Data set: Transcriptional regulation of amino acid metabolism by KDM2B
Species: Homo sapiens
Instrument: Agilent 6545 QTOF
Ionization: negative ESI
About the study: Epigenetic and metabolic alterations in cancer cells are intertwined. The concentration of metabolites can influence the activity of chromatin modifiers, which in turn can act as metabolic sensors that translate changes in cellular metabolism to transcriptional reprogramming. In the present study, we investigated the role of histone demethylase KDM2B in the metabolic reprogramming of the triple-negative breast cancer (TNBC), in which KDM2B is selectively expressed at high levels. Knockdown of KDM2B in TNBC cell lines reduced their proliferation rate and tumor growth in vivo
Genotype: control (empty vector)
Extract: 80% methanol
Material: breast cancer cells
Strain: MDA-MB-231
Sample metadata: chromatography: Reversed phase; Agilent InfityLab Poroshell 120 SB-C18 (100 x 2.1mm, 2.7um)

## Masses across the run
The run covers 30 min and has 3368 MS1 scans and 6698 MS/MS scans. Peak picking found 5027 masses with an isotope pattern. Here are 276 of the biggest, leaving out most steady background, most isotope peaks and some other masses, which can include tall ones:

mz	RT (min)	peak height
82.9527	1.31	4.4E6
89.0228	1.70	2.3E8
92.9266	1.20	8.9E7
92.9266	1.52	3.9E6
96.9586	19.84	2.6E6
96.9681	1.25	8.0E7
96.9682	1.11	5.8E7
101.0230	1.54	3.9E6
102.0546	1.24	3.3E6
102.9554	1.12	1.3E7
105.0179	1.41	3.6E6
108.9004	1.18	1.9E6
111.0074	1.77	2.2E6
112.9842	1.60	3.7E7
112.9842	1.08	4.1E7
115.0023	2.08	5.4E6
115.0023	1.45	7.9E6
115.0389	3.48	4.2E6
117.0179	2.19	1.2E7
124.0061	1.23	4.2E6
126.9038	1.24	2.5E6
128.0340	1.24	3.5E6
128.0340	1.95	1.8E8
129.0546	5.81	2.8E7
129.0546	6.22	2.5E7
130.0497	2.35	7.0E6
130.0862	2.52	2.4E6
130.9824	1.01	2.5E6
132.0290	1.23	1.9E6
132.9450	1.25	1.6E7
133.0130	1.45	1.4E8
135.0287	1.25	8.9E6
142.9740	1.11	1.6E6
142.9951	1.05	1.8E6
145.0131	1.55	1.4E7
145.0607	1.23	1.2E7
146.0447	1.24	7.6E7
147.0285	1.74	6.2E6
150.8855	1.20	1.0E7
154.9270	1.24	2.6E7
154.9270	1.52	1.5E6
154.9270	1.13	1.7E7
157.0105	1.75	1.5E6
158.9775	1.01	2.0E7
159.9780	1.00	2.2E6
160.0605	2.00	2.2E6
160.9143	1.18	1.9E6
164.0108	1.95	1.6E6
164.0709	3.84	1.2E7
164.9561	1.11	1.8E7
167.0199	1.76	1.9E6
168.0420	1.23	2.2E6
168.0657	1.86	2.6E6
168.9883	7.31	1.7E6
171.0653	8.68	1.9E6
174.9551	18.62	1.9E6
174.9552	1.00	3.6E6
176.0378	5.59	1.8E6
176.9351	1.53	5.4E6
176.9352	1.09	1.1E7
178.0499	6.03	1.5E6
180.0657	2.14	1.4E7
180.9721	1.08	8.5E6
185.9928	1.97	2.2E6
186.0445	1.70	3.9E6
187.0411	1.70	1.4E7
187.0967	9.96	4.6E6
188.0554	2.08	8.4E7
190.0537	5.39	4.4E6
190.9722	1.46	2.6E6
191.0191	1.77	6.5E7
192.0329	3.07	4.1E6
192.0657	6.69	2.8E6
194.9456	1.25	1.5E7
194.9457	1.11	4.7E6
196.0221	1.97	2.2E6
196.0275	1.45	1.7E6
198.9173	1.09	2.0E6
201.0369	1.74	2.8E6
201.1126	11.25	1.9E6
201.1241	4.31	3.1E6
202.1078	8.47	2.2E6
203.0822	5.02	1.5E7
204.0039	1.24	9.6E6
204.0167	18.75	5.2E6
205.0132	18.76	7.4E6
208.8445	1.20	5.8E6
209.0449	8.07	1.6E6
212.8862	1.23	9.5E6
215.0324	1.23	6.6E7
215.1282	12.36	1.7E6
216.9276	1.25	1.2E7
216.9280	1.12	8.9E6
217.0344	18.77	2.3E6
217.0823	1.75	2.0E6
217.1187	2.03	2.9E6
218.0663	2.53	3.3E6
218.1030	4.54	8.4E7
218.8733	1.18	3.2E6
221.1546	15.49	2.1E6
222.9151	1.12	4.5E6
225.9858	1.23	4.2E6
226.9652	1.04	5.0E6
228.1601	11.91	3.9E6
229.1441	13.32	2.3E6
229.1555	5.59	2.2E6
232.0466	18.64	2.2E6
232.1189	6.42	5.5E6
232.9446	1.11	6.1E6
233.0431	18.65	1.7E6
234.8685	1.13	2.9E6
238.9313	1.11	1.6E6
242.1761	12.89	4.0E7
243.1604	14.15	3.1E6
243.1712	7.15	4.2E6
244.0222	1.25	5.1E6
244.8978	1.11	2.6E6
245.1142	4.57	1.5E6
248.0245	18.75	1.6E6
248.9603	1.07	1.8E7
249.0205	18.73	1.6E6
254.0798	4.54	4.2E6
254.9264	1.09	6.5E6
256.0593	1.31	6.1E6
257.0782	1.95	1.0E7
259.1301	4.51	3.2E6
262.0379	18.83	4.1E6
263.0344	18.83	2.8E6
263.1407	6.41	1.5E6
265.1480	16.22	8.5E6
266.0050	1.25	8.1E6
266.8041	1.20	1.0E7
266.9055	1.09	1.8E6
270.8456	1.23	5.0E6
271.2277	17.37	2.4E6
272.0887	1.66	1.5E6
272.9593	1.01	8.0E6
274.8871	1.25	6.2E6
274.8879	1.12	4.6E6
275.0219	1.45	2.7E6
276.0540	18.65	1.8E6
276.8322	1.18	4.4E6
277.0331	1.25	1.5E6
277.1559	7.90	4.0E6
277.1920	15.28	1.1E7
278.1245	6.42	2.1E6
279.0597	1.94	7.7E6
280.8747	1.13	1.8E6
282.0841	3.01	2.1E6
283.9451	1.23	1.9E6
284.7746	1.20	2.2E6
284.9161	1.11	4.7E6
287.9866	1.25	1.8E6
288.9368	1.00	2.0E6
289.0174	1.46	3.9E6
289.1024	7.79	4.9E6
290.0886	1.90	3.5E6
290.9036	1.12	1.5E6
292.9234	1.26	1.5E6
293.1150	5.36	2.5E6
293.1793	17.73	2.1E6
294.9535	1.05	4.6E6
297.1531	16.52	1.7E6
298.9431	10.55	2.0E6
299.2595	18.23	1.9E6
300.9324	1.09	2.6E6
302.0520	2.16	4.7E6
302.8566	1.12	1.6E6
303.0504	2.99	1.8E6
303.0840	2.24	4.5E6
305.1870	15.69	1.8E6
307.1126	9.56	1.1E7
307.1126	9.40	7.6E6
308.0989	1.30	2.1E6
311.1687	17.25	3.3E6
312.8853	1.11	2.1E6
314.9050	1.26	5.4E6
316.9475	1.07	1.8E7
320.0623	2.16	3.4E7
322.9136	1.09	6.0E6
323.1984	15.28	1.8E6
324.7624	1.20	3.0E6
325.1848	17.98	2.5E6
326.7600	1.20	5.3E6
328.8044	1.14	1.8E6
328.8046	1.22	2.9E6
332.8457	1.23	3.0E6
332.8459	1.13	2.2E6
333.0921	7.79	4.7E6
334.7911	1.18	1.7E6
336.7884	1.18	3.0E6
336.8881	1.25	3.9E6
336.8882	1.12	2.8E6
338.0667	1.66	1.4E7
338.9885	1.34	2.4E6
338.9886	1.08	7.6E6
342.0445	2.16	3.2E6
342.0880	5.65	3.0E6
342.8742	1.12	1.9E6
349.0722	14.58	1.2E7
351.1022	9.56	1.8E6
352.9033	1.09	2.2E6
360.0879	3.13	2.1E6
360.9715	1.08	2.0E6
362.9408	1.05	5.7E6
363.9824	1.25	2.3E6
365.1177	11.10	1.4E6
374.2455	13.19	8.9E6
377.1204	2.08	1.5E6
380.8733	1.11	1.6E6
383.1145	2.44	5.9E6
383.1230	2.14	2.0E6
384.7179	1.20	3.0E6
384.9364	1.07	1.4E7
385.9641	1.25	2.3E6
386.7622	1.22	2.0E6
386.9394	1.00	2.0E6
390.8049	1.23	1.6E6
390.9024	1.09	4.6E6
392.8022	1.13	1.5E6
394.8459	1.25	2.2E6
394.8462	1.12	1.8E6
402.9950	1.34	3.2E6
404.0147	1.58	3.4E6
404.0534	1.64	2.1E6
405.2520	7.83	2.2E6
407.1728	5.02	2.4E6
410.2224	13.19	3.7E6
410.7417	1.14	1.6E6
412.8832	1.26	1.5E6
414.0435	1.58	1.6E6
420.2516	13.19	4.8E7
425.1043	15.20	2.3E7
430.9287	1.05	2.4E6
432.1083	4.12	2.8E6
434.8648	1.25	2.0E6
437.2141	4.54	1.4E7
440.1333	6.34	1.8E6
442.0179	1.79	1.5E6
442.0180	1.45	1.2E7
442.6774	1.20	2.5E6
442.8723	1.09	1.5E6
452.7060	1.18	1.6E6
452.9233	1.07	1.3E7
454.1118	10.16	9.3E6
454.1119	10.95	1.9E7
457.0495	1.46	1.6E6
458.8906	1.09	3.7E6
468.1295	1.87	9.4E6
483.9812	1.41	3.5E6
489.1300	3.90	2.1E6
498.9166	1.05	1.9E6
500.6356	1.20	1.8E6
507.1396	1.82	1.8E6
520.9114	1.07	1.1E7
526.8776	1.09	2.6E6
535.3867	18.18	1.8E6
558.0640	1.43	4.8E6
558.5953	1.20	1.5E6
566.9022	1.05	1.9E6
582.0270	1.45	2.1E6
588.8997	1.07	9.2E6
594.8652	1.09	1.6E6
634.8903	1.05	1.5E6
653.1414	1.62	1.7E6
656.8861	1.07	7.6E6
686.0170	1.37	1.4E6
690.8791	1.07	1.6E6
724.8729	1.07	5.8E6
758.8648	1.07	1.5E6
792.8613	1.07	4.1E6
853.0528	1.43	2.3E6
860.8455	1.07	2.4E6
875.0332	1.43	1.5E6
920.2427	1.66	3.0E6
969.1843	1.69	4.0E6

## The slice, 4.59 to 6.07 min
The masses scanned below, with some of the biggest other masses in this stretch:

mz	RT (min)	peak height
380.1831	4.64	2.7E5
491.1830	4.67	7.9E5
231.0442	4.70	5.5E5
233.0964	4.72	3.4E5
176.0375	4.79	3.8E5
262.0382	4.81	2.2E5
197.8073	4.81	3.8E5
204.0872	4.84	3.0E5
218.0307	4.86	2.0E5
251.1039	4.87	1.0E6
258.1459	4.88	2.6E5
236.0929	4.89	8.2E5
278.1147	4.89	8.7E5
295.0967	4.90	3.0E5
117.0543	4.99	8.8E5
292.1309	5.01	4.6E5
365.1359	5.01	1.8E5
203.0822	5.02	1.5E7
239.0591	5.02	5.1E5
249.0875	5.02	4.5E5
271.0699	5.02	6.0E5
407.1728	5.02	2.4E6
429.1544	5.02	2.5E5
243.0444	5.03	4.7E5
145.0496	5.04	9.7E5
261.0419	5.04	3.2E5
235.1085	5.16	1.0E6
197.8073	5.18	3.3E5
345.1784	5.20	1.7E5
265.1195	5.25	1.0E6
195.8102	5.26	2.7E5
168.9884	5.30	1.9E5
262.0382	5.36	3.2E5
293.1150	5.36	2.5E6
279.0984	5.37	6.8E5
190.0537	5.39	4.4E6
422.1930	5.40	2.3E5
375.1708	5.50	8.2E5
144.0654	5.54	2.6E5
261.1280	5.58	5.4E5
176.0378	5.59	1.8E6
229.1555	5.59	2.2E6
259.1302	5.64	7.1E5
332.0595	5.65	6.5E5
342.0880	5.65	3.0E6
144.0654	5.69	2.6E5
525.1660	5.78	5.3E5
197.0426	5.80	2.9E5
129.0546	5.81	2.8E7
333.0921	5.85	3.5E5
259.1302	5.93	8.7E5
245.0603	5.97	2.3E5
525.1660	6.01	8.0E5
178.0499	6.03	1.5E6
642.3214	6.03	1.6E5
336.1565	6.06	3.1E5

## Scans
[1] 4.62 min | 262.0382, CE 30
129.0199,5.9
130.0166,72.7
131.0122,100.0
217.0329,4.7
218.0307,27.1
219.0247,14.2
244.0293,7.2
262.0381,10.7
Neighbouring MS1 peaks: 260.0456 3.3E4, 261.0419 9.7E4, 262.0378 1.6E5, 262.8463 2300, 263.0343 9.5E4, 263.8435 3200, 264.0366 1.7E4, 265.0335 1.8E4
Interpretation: Reads as metal adduct ion. Estimated probability 0.60.

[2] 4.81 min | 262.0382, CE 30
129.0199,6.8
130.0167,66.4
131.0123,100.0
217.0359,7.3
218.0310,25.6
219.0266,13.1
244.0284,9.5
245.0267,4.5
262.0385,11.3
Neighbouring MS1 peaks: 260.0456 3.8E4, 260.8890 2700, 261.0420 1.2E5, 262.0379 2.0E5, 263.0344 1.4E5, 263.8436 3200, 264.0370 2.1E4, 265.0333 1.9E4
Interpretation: Reads as metal adduct ion. Estimated probability 0.60.

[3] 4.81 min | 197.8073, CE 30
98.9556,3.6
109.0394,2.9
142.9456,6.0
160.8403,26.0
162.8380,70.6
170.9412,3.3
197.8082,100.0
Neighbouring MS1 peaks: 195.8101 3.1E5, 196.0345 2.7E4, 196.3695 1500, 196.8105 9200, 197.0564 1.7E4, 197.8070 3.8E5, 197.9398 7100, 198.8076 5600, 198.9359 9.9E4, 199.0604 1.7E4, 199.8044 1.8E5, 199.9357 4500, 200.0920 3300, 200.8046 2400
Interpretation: Reads as inorganic or metal-containing ion. Estimated probability 0.80.

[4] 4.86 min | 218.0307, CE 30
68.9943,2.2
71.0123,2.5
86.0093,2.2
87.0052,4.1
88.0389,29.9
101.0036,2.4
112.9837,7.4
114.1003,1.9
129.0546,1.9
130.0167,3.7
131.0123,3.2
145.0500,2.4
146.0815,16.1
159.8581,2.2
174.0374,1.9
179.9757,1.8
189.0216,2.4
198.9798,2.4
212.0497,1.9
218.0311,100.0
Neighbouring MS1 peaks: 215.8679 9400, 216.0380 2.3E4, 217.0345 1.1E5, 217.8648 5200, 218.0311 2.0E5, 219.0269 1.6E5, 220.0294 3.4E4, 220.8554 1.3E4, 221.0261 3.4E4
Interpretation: Unassigned.

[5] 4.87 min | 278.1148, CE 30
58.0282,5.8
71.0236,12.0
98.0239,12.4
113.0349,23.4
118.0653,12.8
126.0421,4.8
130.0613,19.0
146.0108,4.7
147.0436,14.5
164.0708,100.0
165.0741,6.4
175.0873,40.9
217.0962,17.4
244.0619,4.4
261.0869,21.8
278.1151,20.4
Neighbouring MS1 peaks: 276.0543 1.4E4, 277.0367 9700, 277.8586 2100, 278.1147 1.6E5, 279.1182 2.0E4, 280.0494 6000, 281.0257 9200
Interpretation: Peaks explained: 217.0962 C12H13N2O2-, 164.0708 C9H10NO2-, 130.0613 C4H8N3O2-, 113.0349 C4H5N2O2-. Composition C13H16N3O4-; not identified further. Estimated probability 1.00.

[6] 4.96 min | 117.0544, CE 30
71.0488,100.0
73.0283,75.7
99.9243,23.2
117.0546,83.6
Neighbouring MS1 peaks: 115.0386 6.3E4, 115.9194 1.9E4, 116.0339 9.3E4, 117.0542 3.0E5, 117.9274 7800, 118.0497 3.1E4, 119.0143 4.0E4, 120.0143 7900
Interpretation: Fragments: 73.0283 C3H5O2-, 71.0488 C4H7O-. Composition C5H9O3-; not identified further. Estimated probability 0.92.

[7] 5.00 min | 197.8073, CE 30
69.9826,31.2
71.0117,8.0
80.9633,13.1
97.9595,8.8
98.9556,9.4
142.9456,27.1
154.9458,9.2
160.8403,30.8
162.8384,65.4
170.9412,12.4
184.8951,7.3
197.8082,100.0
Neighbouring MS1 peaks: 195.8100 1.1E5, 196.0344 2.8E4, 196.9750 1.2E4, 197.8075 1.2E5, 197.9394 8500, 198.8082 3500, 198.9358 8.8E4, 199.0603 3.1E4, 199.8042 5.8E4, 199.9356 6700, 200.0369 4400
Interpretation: Reads as inorganic or metal-containing ion. Estimated probability 0.80.

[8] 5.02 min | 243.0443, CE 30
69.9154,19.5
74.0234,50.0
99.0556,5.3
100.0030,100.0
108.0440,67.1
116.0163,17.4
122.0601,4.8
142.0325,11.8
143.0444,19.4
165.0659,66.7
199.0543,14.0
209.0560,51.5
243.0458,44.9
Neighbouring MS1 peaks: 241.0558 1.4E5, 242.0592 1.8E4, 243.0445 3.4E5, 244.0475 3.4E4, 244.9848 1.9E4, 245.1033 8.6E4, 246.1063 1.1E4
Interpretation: Assigned product ions: 108.0440 C6H6NO-, 100.0030 C3H2NO3-. Ion C9H11N2O4S-, likely [M-H]- of C9H12N2O4S; structure open. Estimated probability 0.72.
Ranked candidates for C9H12N2O4S [M-H]-:
20% O=C(O)CNC(=O)C1CSC2CCC(=O)N21 (in silico)
80% other

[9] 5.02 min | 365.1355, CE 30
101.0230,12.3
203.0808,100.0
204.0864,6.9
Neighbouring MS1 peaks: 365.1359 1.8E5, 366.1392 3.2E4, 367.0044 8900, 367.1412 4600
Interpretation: Assigned ions: 203.0808 C11H11N2O2-, 101.0230 C4H5O3-. Ion C17H21N2O7-, likely [M-H]- of C17H22N2O7; structure open. Estimated probability 0.96. Class: Carboxylic acids and derivatives.
Ranked candidates for C17H22N2O7 [M-H]-:
7% 1-beta-D-Glucopyranosyl-L-tryptophan, NC(Cc1cn(C2OC(CO)C(O)C(O)C2O)c2ccccc12)C(=O)O
5% N-(1-Deoxy-1-fructosyl)tryptophan, O=C(O)C(Cc1c[nH]c2ccccc12)NCC1(O)OC(CO)C(O)C1O
5% NC(Cc1c[nH]c2ccccc12)C(=O)OCC1OC(O)C(O)C(O)C1O
3% NC(Cc1c[nH]c2ccccc12)C(=O)OCC1OC(O)(CO)C(O)C1O
3% NC(Cc1c[nH]c2ccccc12)C(=O)OC1C(O)OC(CO)C(O)C1O
77% other

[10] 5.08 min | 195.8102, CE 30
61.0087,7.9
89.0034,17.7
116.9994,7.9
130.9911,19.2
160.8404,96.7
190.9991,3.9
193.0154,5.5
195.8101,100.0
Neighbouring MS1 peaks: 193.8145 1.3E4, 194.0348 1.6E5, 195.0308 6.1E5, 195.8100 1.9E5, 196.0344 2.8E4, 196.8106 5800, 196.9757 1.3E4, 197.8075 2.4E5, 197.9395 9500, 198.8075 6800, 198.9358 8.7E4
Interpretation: Reads as inorganic or metal-containing ion. Estimated probability 0.80. The spectrum may be mixed.

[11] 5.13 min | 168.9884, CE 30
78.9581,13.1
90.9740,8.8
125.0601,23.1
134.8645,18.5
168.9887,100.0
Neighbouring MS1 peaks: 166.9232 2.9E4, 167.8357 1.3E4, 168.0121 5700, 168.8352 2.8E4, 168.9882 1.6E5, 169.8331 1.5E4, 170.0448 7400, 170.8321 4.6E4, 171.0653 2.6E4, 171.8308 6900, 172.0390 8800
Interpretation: Reads as inorganic or metal-containing ion. Estimated probability 0.80.

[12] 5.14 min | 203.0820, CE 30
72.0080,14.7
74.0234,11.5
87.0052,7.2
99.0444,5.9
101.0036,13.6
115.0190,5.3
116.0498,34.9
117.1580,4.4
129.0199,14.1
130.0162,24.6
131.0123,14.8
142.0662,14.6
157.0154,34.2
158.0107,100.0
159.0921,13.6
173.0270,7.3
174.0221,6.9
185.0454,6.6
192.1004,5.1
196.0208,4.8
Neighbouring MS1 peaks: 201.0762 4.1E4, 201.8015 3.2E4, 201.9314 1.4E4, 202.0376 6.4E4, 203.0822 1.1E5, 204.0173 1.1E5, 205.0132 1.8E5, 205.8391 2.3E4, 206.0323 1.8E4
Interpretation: Formula candidates: C11H11N2O2-, score 0.44.

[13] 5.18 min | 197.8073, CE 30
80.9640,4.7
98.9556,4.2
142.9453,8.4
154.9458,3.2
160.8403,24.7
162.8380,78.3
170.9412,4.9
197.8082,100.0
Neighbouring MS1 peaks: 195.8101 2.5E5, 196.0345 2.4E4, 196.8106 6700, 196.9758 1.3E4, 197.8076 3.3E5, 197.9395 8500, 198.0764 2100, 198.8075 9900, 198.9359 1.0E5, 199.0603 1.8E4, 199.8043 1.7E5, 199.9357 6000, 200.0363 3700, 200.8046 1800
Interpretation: Reads as inorganic or metal-containing ion. Estimated probability 0.80.

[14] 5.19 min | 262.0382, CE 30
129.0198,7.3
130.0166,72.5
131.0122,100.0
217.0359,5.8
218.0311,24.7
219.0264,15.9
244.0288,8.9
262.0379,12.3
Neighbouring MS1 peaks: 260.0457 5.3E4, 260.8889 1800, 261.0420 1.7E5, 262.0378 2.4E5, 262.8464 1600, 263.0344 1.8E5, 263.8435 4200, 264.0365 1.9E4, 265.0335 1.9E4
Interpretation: Reads as metal adduct ion. Estimated probability 0.60.

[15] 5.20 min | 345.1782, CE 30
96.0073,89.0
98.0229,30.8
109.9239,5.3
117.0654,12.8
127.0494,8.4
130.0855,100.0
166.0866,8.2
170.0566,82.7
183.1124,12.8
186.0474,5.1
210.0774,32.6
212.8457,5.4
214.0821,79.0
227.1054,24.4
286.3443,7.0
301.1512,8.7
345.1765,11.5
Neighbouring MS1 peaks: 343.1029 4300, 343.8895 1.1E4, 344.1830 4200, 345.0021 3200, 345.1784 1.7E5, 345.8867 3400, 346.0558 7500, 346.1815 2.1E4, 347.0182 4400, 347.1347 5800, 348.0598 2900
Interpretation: Assigned product ions: 214.0821 C8H12N3O4-, 183.1124 C9H15N2O2-, 130.0855 C6H12NO2-, 127.0494 C5H7N2O2-, 117.0654 C4H9N2O2-, 96.0073 C4H2NO2-. Ion C14H25N4O6-, likely [M-H]- of C14H26N4O6; structure open. Estimated probability 1.00. Class: Polypeptides.
Ranked candidates for C14H26N4O6 [M-H]-:
9% Thr-Asn-Leu, CC(C)CC(NC(=O)C(CC(N)=O)NC(=O)C(N)C(C)O)C(=O)O
5% Thr-Asn-Ile, CCC(C)C(NC(=O)C(CC(N)=O)NC(=O)C(N)C(C)O)C(=O)O
86% other

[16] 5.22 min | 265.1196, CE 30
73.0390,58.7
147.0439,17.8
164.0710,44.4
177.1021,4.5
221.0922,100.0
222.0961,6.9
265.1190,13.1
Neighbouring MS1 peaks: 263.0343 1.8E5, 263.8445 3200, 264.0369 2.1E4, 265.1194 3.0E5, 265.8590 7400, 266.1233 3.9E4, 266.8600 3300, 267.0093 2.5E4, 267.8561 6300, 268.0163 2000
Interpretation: Composition C13H17N2O4-; not identified further.

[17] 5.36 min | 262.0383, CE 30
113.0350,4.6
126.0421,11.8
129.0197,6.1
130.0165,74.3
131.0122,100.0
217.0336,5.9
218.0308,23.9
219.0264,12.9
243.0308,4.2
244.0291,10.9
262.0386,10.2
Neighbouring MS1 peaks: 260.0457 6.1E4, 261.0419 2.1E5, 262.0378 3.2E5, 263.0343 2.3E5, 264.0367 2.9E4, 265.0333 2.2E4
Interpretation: Reads as metal adduct ion. Estimated probability 0.60.

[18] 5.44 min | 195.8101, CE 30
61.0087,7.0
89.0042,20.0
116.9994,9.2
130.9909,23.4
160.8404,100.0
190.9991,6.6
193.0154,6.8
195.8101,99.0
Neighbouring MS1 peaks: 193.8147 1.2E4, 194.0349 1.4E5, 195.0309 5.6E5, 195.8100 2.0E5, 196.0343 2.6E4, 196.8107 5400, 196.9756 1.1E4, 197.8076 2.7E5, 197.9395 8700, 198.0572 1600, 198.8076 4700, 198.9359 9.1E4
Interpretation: Reads as inorganic or metal-containing ion. Estimated probability 0.80. The spectrum may be mixed.

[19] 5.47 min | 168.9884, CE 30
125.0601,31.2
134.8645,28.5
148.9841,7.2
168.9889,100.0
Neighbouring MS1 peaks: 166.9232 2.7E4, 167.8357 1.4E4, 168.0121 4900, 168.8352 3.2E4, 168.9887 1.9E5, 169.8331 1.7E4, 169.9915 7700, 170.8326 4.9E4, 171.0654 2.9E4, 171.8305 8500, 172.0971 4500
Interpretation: Reads as inorganic or metal-containing ion. A better scan would help confirm this. Estimated probability 0.78.

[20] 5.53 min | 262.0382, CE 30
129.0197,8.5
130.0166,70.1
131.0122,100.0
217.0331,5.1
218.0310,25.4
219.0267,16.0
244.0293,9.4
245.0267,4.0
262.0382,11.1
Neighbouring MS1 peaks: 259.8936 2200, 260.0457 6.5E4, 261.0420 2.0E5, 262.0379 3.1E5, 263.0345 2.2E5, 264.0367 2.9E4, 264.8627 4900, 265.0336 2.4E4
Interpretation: Reads as metal adduct ion. Estimated probability 0.60.

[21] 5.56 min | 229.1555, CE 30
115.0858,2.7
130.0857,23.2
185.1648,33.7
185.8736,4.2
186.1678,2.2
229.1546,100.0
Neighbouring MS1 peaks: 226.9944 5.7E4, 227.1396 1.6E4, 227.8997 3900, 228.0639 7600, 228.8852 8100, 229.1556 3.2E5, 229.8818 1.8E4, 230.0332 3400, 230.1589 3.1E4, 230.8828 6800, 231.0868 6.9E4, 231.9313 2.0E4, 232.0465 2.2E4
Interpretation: Peaks explained: 185.1648 C10H21N2O-, 130.0857 C6H12NO2-, 115.0858 C5H11N2O-. Ion C11H21N2O3-, likely [M-H]- of C11H22N2O3; structure open. Estimated probability 0.99. Class: Carboxylic acids and derivatives.
Ranked candidates for C11H22N2O3 [M-H]-:
19% Valylleucine, CC(C)CC(NC(=O)C(N)C(C)C)C(=O)O
10% ValylIsoleucine, CCC(C)C(NC(=O)C(N)C(C)C)C(=O)O
71% other

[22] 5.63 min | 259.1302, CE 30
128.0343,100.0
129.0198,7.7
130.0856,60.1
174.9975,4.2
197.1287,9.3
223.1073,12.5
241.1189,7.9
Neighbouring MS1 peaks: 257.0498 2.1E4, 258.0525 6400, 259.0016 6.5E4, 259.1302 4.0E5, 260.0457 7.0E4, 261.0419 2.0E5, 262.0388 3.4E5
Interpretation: Fragments: 223.1073 C11H15N2O3-, 130.0856 C6H12NO2-, 128.0343 C5H6NO3-. Composition C11H19N2O5-; not identified further. Estimated probability 1.00.

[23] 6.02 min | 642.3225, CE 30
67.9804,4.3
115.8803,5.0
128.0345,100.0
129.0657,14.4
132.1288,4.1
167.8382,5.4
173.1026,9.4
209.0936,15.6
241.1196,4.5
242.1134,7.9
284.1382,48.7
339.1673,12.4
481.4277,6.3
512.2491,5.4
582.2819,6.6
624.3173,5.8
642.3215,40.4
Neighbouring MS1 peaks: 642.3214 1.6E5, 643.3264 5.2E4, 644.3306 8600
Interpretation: Not annotated.

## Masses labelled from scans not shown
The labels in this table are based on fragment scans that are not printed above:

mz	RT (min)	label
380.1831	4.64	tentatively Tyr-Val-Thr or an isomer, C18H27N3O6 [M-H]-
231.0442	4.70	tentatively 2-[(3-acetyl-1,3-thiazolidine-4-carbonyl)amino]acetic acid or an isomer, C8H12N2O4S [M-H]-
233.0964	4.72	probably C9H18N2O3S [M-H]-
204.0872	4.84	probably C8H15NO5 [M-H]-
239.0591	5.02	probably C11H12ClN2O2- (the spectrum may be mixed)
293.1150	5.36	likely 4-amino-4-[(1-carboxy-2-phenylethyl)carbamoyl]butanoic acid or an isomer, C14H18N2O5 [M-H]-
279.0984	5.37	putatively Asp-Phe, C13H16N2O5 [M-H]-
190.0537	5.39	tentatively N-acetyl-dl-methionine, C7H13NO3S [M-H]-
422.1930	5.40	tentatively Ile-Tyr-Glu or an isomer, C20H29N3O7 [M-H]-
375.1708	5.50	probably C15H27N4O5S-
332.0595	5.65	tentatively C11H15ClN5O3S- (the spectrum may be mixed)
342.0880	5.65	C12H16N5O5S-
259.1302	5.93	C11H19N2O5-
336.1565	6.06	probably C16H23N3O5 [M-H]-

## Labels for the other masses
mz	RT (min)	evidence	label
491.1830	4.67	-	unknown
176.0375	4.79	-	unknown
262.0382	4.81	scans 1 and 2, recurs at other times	probably a metal adduct ion (perhaps background, or a peak's tail)
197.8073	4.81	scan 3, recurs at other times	probably an inorganic or metal-containing ion (perhaps background, or a peak's tail)
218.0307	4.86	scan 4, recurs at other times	unknown (perhaps background, or a peak's tail)
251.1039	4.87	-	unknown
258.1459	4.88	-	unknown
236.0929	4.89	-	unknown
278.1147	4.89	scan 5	C13H16N3O4-
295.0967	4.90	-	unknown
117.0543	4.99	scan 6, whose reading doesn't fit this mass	unknown
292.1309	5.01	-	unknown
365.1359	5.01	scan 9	probably C17H22N2O7 [M-H]-
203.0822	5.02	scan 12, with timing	probably [M-H]- of the molecule that gives 239.0591 (C11H12N2O2)
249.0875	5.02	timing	probably [M+HCOO]- of the molecule that gives 239.0591 (C11H12N2O2)
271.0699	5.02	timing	probably [M-H+HCOONa]- of the molecule that gives 239.0591 (C11H12N2O2)
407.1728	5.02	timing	probably [2M-H]- of the molecule that gives 239.0591 (C11H12N2O2)
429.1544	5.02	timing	probably [2M+Na-2H]- of the molecule that gives 239.0591 (C11H12N2O2)
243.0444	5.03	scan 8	probably C9H12N2O4S [M-H]-
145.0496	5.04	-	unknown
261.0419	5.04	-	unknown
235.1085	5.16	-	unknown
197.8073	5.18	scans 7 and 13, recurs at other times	probably an inorganic or metal-containing ion (perhaps background, or a peak's tail)
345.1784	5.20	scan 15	probably C14H26N4O6 [M-H]-
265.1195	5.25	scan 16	probably C13H17N2O4-
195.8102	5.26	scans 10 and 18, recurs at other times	probably an inorganic or metal-containing ion (perhaps background, or a peak's tail)
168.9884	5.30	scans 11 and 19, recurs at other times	probably an inorganic or metal-containing ion (perhaps background, or a peak's tail)
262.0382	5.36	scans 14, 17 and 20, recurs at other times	probably a metal adduct ion (perhaps background, or a peak's tail)
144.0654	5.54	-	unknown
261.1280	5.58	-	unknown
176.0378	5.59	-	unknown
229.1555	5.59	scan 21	probably C11H22N2O3 [M-H]-
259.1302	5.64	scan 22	C11H19N2O5-
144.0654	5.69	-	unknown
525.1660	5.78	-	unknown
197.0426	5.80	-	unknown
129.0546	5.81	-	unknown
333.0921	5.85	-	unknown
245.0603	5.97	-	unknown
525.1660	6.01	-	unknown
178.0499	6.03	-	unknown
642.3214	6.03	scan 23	unknown

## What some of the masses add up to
- At 5.02 min, 6 masses probably come from one molecule, C11H12N2O2: 239.0591 [M+Cl]-, 203.0822 [M-H]-, 249.0875 [M+HCOO]-, 271.0699 [M-H+HCOONa]-, 407.1728 [2M-H]- and 429.1544 [2M+Na-2H]-.